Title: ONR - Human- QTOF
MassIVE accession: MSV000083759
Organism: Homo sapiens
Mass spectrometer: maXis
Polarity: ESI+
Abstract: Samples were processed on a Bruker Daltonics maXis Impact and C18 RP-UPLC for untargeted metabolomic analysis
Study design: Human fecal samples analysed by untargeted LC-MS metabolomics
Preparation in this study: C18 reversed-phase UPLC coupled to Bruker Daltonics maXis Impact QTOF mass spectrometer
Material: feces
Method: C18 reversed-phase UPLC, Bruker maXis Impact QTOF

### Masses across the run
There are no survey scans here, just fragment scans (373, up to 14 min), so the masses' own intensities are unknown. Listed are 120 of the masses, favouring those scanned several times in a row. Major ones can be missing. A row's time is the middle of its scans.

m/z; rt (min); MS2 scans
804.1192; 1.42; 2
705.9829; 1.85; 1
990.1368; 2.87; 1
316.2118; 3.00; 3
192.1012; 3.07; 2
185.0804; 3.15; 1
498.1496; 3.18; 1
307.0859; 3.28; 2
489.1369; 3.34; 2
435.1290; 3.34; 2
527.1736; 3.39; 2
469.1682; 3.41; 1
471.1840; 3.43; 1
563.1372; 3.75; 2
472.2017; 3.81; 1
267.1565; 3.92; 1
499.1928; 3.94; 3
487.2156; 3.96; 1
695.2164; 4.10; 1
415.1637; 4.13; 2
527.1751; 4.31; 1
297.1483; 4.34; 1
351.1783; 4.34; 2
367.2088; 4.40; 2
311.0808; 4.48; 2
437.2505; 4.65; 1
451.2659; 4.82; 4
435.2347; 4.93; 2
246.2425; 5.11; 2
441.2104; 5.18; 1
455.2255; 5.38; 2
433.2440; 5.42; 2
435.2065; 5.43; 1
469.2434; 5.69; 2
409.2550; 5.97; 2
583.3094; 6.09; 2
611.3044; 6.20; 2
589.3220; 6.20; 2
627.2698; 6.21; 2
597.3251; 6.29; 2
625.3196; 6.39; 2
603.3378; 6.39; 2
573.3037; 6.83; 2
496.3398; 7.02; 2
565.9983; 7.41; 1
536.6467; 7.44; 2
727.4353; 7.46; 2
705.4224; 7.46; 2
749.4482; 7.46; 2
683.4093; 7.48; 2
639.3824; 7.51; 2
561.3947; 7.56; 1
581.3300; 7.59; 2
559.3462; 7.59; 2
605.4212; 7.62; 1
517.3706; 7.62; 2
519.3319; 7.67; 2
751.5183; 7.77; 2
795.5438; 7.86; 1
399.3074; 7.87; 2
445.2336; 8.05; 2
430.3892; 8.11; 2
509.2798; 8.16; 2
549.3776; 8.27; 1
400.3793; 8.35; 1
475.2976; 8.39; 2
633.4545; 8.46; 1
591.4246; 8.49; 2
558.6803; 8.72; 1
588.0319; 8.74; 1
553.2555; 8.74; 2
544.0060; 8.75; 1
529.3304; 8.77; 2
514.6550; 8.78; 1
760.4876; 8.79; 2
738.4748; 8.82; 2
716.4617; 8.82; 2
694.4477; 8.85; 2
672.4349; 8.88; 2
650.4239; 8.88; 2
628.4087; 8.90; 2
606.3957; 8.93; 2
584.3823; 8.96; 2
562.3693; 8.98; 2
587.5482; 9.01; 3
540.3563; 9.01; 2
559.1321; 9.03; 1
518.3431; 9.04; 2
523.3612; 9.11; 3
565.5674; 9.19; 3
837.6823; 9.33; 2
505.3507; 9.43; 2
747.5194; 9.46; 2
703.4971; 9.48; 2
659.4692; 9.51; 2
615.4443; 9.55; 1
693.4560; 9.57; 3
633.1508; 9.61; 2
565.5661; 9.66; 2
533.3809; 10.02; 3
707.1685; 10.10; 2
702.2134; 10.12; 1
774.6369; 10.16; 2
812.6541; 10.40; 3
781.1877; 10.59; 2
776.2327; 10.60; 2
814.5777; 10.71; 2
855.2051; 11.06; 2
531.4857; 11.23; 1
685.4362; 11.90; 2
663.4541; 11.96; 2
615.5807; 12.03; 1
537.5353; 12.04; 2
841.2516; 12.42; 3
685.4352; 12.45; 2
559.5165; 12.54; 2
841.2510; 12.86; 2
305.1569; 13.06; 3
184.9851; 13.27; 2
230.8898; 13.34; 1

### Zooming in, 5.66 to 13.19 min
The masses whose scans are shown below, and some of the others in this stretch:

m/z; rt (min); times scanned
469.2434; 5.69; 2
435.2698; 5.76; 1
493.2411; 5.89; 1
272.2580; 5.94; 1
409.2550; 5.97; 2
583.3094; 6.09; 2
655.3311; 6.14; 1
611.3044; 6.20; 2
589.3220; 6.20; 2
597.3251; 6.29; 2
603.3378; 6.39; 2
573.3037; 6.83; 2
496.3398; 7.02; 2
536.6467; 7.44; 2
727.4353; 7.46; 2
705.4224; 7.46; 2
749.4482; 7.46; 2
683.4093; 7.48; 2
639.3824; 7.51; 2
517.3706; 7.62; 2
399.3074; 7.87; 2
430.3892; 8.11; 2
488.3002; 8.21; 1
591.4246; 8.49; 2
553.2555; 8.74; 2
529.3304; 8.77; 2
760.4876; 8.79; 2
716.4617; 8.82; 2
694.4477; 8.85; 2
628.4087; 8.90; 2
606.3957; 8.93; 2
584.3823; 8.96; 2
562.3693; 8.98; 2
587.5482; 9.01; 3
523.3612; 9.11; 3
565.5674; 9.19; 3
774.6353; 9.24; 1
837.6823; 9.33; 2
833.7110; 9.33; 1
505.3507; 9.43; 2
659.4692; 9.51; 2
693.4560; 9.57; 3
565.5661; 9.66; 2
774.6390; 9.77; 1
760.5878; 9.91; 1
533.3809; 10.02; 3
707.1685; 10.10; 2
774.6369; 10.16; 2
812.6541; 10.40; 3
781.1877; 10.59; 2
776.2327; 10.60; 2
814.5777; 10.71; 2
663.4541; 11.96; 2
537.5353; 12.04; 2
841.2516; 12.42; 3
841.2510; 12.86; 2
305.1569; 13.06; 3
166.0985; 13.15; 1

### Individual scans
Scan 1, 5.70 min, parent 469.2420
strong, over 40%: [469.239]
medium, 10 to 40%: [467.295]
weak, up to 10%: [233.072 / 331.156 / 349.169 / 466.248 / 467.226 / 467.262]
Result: Composition C22H38NaO9+; not identified further. A better scan would help confirm this.

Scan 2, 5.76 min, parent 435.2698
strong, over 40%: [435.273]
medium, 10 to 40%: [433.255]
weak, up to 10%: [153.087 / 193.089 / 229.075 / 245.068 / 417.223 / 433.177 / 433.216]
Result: Tentative composition C23H40NaO6+. A better scan would help confirm this.

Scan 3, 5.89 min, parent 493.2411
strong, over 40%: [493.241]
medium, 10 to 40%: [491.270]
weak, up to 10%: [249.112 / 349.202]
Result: Tentative composition C24H38NaO9+. A better scan would help confirm this.

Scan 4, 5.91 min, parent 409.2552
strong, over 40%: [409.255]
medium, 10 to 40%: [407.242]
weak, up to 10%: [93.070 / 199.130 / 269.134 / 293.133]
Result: Tentative composition C21H38NaO6+. A better scan would help confirm this.

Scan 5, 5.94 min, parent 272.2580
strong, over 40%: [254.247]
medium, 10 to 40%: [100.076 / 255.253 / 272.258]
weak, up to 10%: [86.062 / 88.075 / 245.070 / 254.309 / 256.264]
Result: Likely formula C16H33NO2 ([M+H]+, ion C16H34NO2+). (p = 0.80).
Assigned peaks:
  m/z 272.258 precursor
  m/z 254.247 C16H32NO+ loss of H2O
  m/z 100.076 C5H10NO+
  m/z 88.075 C4H10NO+
Chance of each structure for C16H33NO2 [M+H]+:
  CCCCCCCCCCCCN1CCOC(O)C1 (in silico), p=0.11
  not listed, p=0.89

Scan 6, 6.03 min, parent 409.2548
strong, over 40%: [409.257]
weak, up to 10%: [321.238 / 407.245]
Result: Tentative composition C21H38NaO6+. A better scan would help confirm this. (p = 0.66).
Assigned peaks:
  m/z 409.257 precursor
  m/z 321.238 C18H34NaO3+ loss of C3H4O3

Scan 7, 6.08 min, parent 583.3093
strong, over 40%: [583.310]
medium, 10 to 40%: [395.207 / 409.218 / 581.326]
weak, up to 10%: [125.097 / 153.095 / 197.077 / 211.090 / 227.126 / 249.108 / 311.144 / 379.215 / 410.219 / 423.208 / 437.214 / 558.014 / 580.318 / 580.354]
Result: Composition C28H48NaO11+; not identified further. A better scan would help confirm this.

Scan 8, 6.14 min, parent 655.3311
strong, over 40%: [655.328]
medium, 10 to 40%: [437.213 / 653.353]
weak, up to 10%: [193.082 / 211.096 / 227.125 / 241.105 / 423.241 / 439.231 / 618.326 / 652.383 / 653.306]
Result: Tentative composition C31H52NaO13+. Another ion of the same compound would help confirm this. (p = 0.72).
Assigned peaks:
  m/z 655.328 precursor
  m/z 437.213 C21H34NaO8+
  m/z 423.241 C23H35O7+
  m/z 241.105 C10H18NaO5+
  m/z 227.125 C10H20NaO4+

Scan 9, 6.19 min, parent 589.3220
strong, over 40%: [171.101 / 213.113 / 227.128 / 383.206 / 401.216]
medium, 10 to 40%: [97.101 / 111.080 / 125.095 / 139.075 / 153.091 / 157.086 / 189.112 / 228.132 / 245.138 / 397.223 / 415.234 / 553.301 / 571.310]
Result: Tentative composition C29H49O12+.
Assigned peaks:
  m/z 571.310 C29H47O11+ loss of H2O
  m/z 553.301 C29H45O10+ loss of 2 H2O
  m/z 415.234 C21H35O8+
  m/z 401.216 C20H33O8+
  m/z 397.223 C21H33O7+
  m/z 383.206 C20H31O7+
  m/z 245.138 C12H21O5+
  m/z 227.128 C12H19O4+
  m/z 213.113 C11H17O4+
  m/z 189.112 C9H17O4+
  m/z 171.101 C9H15O3+
  m/z 157.086 C8H13O3+
  m/z 153.091 C9H13O2+
  m/z 139.075 C8H11O2+
  m/z 125.095 C8H13O+
  m/z 111.080 C7H11O+
  m/z 97.101 C7H13+

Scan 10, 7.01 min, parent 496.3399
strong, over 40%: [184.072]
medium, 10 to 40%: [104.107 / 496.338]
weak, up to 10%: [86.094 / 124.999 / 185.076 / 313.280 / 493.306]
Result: Level 3: LPC 16:0 | C24H50NO7P | [M+H]+.
Assigned peaks:
  m/z 496.338 precursor
  m/z 184.072 C5H15NO4P+
  m/z 124.999 C2H6O4P+
  m/z 104.107 C5H14NO+

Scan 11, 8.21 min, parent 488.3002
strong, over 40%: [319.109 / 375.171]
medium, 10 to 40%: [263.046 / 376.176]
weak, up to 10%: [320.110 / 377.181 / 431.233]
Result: Likely formula C29H43O4P ([M+H]+, ion C29H44O4P+). The selected precursor is its M+1 isotope peak. (p = 0.73)

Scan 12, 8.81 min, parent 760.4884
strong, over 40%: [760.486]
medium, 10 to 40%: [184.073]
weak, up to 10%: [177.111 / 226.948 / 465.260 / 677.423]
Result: Formula only (level 4): ion C43H71NO8P+; adduct uncertain.
Assigned peaks:
  m/z 760.486 precursor
  m/z 677.423 C38H62O8P+ loss of C5H9N
  m/z 465.260 C22H42O8P+
  m/z 184.073 C5H15NO4P+

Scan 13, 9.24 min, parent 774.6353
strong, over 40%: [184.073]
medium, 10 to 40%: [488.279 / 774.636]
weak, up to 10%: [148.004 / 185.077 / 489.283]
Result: Level 3: PC O-36:1 | C44H88NO7P | [M+H]+.
Assigned peaks:
  m/z 774.636 precursor
  m/z 184.073 C5H15NO4P+

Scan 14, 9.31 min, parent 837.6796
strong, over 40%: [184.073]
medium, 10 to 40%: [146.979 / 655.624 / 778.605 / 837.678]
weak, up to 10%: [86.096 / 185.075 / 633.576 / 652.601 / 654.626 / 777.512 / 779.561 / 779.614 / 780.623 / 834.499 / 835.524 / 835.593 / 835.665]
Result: Tentative composition C47H95N2NaO6P+. (p = 0.74).
Assigned peaks:
  m/z 837.678 precursor
  m/z 780.623 C44H88NNaO6P+ loss of C3H7N
  m/z 778.605 C44H86NNaO6P+ loss of C3H9N
  m/z 86.096 C5H12N+

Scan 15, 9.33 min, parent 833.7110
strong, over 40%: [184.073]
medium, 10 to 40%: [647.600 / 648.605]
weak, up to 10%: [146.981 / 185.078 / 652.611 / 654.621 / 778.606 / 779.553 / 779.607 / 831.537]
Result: Tentative composition C47H98N2O7P+. (p = 0.81).
Assigned peaks:
  m/z 654.621 C44H80NO2+
  m/z 648.605 C38H83NO4P+
  m/z 184.073 C5H15NO4P+

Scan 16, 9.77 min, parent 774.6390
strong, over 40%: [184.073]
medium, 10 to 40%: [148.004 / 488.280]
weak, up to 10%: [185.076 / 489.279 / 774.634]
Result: Level 3: PC O-36:1 | C44H88NO7P | [M+H]+.
Assigned peaks:
  m/z 774.634 precursor
  m/z 184.073 C5H15NO4P+

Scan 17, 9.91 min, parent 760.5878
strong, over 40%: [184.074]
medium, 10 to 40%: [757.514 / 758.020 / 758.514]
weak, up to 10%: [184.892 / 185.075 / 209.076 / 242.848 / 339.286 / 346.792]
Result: phosphatidylcholine; PC 34:1; C42H82NO8P; [M+H]+.
Assigned peaks:
  m/z 184.074 C5H15NO4P+

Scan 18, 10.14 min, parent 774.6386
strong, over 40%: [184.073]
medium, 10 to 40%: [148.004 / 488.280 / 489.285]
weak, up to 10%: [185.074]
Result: ether phosphatidylcholine; PC O-36:1; C44H88NO7P; [M+H]+.
Assigned peaks:
  m/z 184.073 C5H15NO4P+

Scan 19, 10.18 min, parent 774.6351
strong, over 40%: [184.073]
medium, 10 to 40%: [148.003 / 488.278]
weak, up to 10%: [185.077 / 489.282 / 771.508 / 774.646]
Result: Level 3: PC O-36:1 | C44H88NO7P | [M+H]+.
Assigned peaks:
  m/z 774.646 precursor
  m/z 184.073 C5H15NO4P+

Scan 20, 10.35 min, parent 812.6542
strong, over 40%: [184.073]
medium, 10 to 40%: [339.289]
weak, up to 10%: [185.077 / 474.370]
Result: Likely formula C47H90NO7P ([M+H]+, ion C47H91NO7P+). (p = 0.74).
Assigned peaks:
  m/z 474.370 C26H53NO4P+
  m/z 339.289 C21H39O3+
  m/z 184.073 C5H15NO4P+

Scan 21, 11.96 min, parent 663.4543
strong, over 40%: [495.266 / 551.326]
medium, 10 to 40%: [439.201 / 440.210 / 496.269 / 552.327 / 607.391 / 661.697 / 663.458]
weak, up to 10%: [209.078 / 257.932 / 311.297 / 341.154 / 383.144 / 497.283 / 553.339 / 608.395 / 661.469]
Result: [M+H]+ of C42H63O4P. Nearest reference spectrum Tris(2,4-di-tert-butylphenyl)phosphate, CC(C)(C)c1ccc(OP(=O)(Oc2ccc(C(C)(C)C)cc2C(C)(C)C)Oc2ccc(C(C)(C)C)cc2C(C)(C)C)c(C(C)(C)C)c1; the fit is partial, so an isomer is as likely.
Assigned peaks:
  m/z 663.458 precursor
  m/z 607.391 C38H56O4P+ loss of C4H8
  m/z 551.326 C34H48O4P+
  m/z 495.266 C30H40O4P+
  m/z 440.210 C26H33O4P+•
  m/z 439.201 C26H32O4P+
  m/z 383.144 C22H24O4P+

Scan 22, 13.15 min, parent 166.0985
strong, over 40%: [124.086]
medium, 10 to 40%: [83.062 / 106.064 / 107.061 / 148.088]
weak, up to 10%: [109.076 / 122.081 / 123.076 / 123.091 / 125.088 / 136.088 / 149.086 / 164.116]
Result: Likely formula C8H11N3O ([M+H]+, ion C8H12N3O+). (p = 0.96).
Assigned peaks:
  m/z 148.088 C8H10N3+ loss of H2O
  m/z 136.088 C7H10N3+ loss of CH2O
  m/z 124.086 C6H10N3+ loss of C2H2O
  m/z 123.091 C7H11N2+ loss of HNCO
  m/z 109.076 C6H9N2+ loss of C2H3NO
  m/z 107.061 C6H7N2+ loss of C2H5NO
  m/z 106.064 C7H8N+ loss of CH4N2O
  m/z 83.062 C4H7N2+ loss of C4H5NO

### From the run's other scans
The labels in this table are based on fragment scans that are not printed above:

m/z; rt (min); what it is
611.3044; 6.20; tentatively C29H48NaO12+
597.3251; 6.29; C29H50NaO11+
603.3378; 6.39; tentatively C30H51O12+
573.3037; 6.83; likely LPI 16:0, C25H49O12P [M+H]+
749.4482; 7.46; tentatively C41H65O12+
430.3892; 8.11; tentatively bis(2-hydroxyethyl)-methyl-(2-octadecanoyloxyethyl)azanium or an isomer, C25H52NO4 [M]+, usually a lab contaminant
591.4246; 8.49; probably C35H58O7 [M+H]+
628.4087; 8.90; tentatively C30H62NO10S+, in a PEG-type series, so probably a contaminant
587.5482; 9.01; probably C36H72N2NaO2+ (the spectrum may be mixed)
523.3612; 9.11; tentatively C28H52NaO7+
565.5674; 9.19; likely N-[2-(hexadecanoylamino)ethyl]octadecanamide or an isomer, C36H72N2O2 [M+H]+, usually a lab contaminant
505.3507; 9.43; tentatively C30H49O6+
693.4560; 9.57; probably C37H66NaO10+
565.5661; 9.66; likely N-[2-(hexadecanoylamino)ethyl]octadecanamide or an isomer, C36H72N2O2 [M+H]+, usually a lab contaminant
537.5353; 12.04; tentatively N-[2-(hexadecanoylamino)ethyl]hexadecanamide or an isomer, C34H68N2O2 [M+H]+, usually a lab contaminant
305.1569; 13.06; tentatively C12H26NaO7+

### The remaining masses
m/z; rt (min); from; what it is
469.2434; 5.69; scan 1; probably C22H38NaO9+
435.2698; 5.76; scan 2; tentatively C23H40NaO6+
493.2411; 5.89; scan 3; tentatively C24H38NaO9+
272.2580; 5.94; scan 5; probably C16H33NO2 [M+H]+
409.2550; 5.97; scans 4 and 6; tentatively C21H38NaO6+
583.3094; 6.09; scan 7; probably C28H48NaO11+
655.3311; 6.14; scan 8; tentatively C31H52NaO13+
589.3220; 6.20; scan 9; tentatively C29H49O12+
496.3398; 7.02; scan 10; LPC 16:0, C24H50NO7P [M+H]+
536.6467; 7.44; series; probably a PEG-type polymer or detergent, in a series with steps of C2H4O
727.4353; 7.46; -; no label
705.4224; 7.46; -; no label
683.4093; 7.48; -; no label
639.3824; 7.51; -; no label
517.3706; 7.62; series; probably a PEG-type polymer or detergent, in a series with steps of C2H4O
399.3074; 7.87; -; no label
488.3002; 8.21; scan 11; perhaps an isotope peak of C29H44O4P+
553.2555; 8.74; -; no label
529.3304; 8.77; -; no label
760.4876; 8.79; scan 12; C43H71NO8P+, in a PEG-type series, so probably a contaminant
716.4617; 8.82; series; probably a PEG-type polymer or detergent, in a series with steps of C2H4O
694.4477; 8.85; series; probably a PEG-type polymer or detergent, in a series with steps of C2H4O
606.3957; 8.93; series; probably a PEG-type polymer or detergent, in a series with steps of C2H4O
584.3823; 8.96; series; probably a PEG-type polymer or detergent, in a series with steps of C2H4O
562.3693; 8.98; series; probably a PEG-type polymer or detergent, in a series with steps of C2H4O
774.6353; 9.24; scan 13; PC O-36:1, C44H88NO7P [M+H]+
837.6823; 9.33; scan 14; tentatively C47H95N2NaO6P+
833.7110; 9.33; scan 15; tentatively C47H98N2O7P+
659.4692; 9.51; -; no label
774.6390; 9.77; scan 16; PC O-36:1, C44H88NO7P [M+H]+
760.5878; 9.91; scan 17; PC 34:1, C42H82NO8P [M+H]+
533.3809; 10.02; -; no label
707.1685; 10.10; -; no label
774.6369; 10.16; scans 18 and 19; PC O-36:1, C44H88NO7P [M+H]+
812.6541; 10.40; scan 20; probably C47H90NO7P [M+H]+
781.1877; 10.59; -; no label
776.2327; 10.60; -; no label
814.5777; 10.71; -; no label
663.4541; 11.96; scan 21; tentatively Tris(2,4-di-tert-butylphenyl)phosphate or an isomer, C42H63O4P [M+H]+, usually a lab contaminant
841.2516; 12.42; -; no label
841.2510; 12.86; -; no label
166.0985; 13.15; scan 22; probably C8H11N3O [M+H]+